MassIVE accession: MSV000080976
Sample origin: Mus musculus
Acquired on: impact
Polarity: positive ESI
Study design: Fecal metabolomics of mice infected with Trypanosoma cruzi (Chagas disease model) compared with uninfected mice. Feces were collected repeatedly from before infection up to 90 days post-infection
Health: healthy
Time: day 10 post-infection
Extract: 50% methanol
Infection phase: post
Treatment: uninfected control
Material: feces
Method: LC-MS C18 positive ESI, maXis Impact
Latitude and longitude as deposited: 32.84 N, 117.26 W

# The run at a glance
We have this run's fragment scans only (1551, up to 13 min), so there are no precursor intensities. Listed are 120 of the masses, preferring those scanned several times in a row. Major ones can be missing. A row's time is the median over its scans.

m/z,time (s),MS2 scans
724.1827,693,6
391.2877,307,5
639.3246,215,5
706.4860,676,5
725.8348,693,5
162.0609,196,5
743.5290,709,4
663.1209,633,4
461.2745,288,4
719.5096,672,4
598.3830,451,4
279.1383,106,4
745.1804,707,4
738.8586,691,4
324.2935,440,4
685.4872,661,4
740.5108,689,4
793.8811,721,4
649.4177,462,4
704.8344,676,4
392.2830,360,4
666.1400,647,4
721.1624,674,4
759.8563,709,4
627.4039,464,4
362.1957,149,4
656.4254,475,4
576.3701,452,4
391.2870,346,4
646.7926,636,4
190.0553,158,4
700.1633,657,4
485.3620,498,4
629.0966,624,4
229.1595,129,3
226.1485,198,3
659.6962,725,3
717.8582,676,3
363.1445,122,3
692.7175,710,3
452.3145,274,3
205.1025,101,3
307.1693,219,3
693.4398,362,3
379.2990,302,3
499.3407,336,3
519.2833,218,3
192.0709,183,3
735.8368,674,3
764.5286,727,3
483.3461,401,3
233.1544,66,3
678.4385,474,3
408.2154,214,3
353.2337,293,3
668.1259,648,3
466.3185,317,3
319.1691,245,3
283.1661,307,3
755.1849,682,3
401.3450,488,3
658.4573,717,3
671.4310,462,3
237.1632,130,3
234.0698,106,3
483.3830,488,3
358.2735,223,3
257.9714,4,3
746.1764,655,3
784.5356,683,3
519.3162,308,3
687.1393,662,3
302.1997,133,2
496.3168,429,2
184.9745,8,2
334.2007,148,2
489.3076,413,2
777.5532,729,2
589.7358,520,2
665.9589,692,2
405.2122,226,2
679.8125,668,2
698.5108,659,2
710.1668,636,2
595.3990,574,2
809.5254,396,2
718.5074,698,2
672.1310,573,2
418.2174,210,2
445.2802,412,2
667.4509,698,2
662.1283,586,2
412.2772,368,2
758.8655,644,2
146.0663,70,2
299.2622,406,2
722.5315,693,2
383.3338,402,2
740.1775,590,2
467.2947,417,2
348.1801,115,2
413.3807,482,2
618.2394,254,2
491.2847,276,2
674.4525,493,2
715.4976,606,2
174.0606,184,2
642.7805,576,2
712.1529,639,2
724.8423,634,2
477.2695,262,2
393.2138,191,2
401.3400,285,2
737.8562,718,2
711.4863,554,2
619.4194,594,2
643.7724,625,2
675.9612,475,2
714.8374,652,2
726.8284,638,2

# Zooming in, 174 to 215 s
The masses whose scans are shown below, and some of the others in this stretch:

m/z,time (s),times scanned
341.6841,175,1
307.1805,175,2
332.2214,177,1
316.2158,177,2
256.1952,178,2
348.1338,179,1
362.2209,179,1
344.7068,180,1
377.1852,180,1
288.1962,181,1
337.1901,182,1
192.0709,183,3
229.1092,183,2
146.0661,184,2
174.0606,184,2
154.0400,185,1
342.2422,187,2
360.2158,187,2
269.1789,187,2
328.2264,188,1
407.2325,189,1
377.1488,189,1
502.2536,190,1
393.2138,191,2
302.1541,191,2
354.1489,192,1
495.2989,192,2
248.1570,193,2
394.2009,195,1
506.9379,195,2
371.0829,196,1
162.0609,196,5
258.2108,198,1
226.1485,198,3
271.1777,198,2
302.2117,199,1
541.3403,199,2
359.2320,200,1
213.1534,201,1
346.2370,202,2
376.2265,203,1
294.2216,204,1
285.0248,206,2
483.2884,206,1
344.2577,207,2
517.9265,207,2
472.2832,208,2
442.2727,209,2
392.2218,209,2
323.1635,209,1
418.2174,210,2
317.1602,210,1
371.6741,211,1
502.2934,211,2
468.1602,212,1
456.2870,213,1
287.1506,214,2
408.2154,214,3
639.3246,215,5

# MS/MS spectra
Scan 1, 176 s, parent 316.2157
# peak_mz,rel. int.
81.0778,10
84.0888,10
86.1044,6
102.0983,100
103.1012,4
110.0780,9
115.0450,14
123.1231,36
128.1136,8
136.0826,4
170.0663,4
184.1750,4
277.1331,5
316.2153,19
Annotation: Ion formula probably C16H30NO5+. This scan alone may not settle the call. Much of the strong signal is not assigned to this ion.

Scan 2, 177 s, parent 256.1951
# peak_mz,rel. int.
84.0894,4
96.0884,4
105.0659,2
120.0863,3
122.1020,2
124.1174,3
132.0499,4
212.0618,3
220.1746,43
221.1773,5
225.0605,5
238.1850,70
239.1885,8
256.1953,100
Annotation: Mass differences fit H2O to 238.1850, 2 H2O to 220.1746. No confident formula. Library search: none.

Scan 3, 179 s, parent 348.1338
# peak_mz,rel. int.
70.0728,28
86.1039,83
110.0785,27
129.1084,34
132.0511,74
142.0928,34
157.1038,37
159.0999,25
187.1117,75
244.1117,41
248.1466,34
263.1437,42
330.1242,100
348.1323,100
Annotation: Mass differences fit H2O to 330.1242. No confident formula. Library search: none.

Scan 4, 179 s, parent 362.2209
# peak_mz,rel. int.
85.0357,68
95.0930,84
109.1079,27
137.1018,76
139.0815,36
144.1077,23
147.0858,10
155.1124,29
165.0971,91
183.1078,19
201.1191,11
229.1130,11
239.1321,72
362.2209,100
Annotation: Ion formula probably C17H32NO7+.

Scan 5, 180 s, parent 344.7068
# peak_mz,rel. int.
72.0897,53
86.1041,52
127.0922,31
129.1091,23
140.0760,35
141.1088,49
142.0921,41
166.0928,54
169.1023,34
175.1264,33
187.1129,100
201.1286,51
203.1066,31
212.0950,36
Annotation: No confident formula. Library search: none.

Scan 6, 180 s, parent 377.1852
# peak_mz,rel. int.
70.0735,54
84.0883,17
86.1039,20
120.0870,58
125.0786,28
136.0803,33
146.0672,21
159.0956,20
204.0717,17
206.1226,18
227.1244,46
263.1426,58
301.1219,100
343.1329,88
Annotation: Ion formula probably C18H25N4O5+. This scan alone may not settle the call.

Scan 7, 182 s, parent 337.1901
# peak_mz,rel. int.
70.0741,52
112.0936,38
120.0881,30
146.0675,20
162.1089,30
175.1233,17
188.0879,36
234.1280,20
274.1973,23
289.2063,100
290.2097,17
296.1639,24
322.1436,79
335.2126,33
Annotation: Reads as calcium adduct ion (CaC18H33OS+).

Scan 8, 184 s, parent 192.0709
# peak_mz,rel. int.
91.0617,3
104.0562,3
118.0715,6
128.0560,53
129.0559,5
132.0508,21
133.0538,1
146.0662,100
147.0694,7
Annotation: Mass differences fit CH2O2 to 146.0662, C2H4O2 to 132.0508, CH2O2 + H2O to 128.0560. No confident formula. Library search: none.

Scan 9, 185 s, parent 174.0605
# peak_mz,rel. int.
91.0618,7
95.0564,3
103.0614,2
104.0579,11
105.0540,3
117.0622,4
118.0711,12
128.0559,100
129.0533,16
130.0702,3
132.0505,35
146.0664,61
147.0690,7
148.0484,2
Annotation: Ion formula probably C7H12NO2S+. This ion alone may not settle the call.

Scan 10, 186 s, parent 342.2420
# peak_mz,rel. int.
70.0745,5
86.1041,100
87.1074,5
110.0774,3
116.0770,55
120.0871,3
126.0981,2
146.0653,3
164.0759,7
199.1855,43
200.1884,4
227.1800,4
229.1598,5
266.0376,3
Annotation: Ion formula probably C17H32N3O4+. Much of the strong signal is not assigned to this ion.

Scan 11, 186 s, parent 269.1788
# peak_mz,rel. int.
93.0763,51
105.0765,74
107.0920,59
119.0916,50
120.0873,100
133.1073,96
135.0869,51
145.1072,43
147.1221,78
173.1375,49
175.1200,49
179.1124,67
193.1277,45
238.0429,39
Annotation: Ion formula probably C15H25O4+. This scan alone may not settle the call. Much of the strong signal is not assigned to this ion.

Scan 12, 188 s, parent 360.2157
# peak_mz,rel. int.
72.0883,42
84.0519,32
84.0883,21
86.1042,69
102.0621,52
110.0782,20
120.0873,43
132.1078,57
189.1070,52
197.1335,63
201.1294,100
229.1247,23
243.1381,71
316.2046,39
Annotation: Likely formula C16H29N3O6 ([M+H]+, ion C16H30N3O6+).

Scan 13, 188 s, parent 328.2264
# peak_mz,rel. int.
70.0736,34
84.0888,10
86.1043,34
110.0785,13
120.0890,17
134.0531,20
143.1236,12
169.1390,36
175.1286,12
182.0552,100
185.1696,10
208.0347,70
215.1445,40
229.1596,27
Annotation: Ion formula probably C16H30N3O4+. This scan alone may not settle the call. Much of the strong signal is not assigned to this ion.

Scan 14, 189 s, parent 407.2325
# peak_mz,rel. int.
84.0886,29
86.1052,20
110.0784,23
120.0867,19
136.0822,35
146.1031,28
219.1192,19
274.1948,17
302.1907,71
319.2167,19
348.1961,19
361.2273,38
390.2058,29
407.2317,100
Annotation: Mass differences fit NH3 to 390.2058, CH2O2 to 361.2273. No confident formula. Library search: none.

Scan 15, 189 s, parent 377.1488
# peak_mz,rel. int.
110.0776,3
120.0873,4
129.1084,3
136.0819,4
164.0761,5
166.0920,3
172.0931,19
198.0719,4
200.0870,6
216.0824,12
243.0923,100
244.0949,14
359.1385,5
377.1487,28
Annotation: [M+H]+ of C17H20N4O6; best candidate, uncertain: Riboflavin, Cc1cc2nc3c(=O)[nH]c(=O)nc-3n(CC(O)C(O)C(O)CO)c2cc1C. This scan alone may not settle the call.
Chance of each structure for C17H20N4O6 [M+H]+:
  Riboflavin, Cc1cc2nc3c(=O)[nH]c(=O)nc-3n(CC(O)C(O)C(O)CO)c2cc1C (0.52)
  Cc1ccc2c(nc3c(=O)[nH]c(=O)nc-3n2CC(O)C(O)C(O)CO)c1C (0.07)
  Cc1cc2nc3[nH]c(=O)n(CC(O)C(O)C(O)CO)c(=O)c3nc2cc1C (0.04)
  other (0.37)
Peak formulas, by exact mass:
  377.1487 C17H21N4O6+ (precursor)
  359.1385 C17H19N4O5+ (loss of H2O)
  216.0824 C16H10N+
  198.0719 C4H12N3O6+ (loss of C13H9N)

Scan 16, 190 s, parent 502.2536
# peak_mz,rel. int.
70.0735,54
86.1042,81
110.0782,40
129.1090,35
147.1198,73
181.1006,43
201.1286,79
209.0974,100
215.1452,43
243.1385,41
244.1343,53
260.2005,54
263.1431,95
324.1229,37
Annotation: No confident formula. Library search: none.

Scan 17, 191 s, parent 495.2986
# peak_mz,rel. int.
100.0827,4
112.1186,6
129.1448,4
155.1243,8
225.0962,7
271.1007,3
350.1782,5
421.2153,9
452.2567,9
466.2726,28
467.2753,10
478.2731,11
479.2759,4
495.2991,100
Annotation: Likely formula C28H38N4O4 ([M+H]+, ion C28H39N4O4+). This scan alone may not settle the call.
Chance of each structure for C28H38N4O4 [M+H]+:
  O=C1CC2NCCCNCCCCN(CCCN1)C(=O)CCc1ccc(O)c(c1)Oc1ccc2cc1 (in silico) (0.11)
  O=C1CC2NCCCNCCCCN(CCCN1)C(=O)C(Cc1ccc(O)cc1)c1cc2ccc1O (in silico) (0.03)
  other (0.86)
Peak formulas, by exact mass:
  495.2991 C28H39N4O4+ (precursor)
  478.2731 C28H36N3O4+ (loss of NH3)
  466.2726 C27H36N3O4+ (loss of CH3N)
  452.2567 C26H34N3O4+ (loss of C2H5N)
  421.2153 C25H29N2O4+ (loss of C3H10N2)
  350.1782 C22H24NO3+ (loss of C6H15N3O)

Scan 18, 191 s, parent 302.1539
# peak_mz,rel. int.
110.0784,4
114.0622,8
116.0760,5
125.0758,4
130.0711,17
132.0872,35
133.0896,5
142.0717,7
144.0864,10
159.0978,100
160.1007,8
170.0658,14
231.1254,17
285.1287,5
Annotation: Ion formula probably C16H20N3O3+. This scan alone may not settle the call. Much of the strong signal is not assigned to this ion.

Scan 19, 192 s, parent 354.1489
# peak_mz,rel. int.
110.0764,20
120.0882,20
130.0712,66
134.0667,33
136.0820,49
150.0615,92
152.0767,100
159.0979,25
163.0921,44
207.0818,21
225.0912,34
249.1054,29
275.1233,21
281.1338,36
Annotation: Ion formula probably C19H20N3O4+. Much of the strong signal is not assigned to this ion.

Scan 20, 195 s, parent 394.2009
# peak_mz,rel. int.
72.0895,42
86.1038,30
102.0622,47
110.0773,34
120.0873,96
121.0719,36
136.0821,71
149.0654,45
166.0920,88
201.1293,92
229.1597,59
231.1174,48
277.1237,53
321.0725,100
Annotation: Ion formula probably C19H28N3O6+. This scan alone may not settle the call.

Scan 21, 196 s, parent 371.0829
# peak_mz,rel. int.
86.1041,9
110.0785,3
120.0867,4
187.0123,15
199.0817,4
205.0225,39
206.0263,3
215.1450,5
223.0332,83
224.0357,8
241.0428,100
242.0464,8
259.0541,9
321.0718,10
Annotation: Reads as metal adduct ion. This scan alone may not settle the call.

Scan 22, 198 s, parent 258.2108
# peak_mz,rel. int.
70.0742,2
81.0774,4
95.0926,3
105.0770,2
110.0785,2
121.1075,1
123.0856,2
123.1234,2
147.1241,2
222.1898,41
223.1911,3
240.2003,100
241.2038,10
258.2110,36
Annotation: Mass differences fit H2O to 240.2003, 2 H2O to 222.1898. No confident formula. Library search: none.

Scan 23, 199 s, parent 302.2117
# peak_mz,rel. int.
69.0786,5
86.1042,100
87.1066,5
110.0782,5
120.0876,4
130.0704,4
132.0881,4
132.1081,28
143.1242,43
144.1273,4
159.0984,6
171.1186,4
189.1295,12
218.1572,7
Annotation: Ion formula probably C14H28N3O4+. Much of the strong signal is not assigned to this ion.

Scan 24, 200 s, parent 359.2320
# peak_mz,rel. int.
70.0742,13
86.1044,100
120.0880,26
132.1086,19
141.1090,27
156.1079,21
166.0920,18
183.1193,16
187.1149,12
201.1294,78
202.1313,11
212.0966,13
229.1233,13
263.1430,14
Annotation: Ion formula probably C16H31N4O5+. This scan alone may not settle the call. Much of the strong signal is not assigned to this ion.

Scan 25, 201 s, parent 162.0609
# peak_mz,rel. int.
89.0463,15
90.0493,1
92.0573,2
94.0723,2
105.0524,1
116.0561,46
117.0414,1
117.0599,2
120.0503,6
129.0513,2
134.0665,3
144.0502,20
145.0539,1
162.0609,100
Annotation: Mass differences fit H2O to 144.0502, C2H2O to 120.0503, CH2O2 to 116.0561. No confident formula. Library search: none.

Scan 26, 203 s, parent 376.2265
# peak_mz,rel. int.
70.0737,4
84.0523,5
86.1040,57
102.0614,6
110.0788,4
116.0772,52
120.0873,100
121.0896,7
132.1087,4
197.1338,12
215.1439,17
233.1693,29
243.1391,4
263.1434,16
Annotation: The ion is C20H30N3O4+. Much of the strong signal is not assigned to this ion.

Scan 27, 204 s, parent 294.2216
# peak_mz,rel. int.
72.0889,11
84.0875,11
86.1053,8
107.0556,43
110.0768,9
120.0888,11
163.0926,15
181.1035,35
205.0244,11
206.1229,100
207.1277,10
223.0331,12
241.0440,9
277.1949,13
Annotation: Ion formula probably C16H28N3O2+. Much of the strong signal is not assigned to this ion.

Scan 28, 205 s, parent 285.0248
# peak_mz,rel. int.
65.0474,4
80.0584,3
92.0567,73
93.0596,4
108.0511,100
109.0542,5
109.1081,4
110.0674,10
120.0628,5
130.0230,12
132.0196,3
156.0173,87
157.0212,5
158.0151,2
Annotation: Ion formula probably C10H10ClN4O2S+. This scan alone may not settle the call. Much of the strong signal is not assigned to this ion.

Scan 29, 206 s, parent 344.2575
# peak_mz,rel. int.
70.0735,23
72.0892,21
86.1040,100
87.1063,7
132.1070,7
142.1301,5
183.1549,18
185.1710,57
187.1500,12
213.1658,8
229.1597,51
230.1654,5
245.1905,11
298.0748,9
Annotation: Likely formula C17H33N3O4 ([M+H]+, ion C17H34N3O4+). Much of the strong signal is not assigned to this ion.

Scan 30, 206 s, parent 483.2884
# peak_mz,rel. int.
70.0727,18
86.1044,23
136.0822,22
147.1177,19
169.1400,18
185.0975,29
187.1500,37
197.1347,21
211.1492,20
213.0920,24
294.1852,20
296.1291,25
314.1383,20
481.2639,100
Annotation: Small ions: 147.1177 C11H15+. No confident formula. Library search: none.

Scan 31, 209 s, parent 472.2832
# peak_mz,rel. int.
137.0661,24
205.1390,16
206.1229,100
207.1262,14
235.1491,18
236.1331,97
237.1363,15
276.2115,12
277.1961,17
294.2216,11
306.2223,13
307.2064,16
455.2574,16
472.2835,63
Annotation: Ion formula probably C26H38N3O5+.
Chance of each structure for C26H37N3O5 [M+H]+:
  COc1cc(CCC(=O)NCCCN(CCCCN)C(=O)CCc2ccc(O)cc2)ccc1O (in silico) (0.07)
  COc1cc(CCC(=O)NCCCCNCCCNC(=O)CCc2ccc(O)cc2)ccc1O (in silico) (0.03)
  other (0.90)
Peak formulas, by exact mass:
  472.2835 C26H38N3O5+ (precursor)
  455.2574 C26H35N2O5+ (loss of NH3)
  277.1961 C21H25+ (loss of C5H13N3O5)
  235.1491 C18H19+

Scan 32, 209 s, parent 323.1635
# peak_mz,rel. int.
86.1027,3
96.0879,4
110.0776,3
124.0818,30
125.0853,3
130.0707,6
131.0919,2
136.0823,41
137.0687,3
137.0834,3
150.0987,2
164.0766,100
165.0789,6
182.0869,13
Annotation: Ion formula probably C16H23N2O5+. Much of the strong signal is not assigned to this ion.

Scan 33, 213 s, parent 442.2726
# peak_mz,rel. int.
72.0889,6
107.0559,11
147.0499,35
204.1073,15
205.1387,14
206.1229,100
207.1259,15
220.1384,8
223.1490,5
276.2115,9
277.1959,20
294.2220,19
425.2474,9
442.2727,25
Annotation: Ion formula probably C25H36N3O4+. This scan alone may not settle the call. Much of the strong signal is not assigned to this ion.

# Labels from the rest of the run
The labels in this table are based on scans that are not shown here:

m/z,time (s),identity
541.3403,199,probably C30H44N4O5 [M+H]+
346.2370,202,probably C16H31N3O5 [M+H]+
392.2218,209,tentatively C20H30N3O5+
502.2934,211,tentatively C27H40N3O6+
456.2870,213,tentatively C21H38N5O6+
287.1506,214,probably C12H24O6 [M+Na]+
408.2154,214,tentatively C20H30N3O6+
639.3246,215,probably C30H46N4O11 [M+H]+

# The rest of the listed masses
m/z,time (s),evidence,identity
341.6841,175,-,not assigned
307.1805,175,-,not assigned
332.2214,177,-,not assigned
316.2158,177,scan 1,tentatively C16H30NO5+ (the spectrum may be mixed)
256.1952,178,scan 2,not assigned
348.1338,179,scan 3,not assigned
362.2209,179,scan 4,tentatively C17H32NO7+
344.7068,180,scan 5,not assigned
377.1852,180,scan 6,tentatively C18H25N4O5+
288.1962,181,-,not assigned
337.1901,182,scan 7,probably a calcium adduct ion
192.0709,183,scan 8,not assigned
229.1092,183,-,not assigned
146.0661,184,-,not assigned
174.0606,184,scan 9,tentatively C7H12NO2S+
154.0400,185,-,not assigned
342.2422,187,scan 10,tentatively C17H32N3O4+ (the spectrum may be mixed)
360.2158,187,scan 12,probably C16H29N3O6 [M+H]+
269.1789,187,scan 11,tentatively C15H25O4+ (the spectrum may be mixed)
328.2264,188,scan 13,tentatively C16H30N3O4+ (the spectrum may be mixed)
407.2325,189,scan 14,not assigned
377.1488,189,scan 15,"tentatively Riboflavin, C17H20N4O6 [M+H]+"
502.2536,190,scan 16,not assigned
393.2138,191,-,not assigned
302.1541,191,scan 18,tentatively C16H20N3O3+ (the spectrum may be mixed)
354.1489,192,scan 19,tentatively C19H20N3O4+ (the spectrum may be mixed)
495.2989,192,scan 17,probably C28H38N4O4 [M+H]+
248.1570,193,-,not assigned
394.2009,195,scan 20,tentatively C19H28N3O6+
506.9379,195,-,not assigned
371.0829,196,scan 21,probably a metal adduct ion
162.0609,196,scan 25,not assigned
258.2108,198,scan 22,not assigned
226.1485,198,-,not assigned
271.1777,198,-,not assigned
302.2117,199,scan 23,tentatively C14H28N3O4+ (the spectrum may be mixed)
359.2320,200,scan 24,tentatively C16H31N4O5+ (the spectrum may be mixed)
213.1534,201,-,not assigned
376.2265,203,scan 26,probably C20H30N3O4+ (the spectrum may be mixed)
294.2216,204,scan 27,tentatively C16H28N3O2+ (the spectrum may be mixed)
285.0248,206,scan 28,tentatively C10H10ClN4O2S+ (the spectrum may be mixed)
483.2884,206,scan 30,not assigned
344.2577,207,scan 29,probably C17H33N3O4 [M+H]+ (the spectrum may be mixed)
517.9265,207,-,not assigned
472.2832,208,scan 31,tentatively C26H38N3O5+
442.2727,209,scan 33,tentatively C25H36N3O4+ (the spectrum may be mixed)
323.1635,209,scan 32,tentatively C16H23N2O5+ (the spectrum may be mixed)
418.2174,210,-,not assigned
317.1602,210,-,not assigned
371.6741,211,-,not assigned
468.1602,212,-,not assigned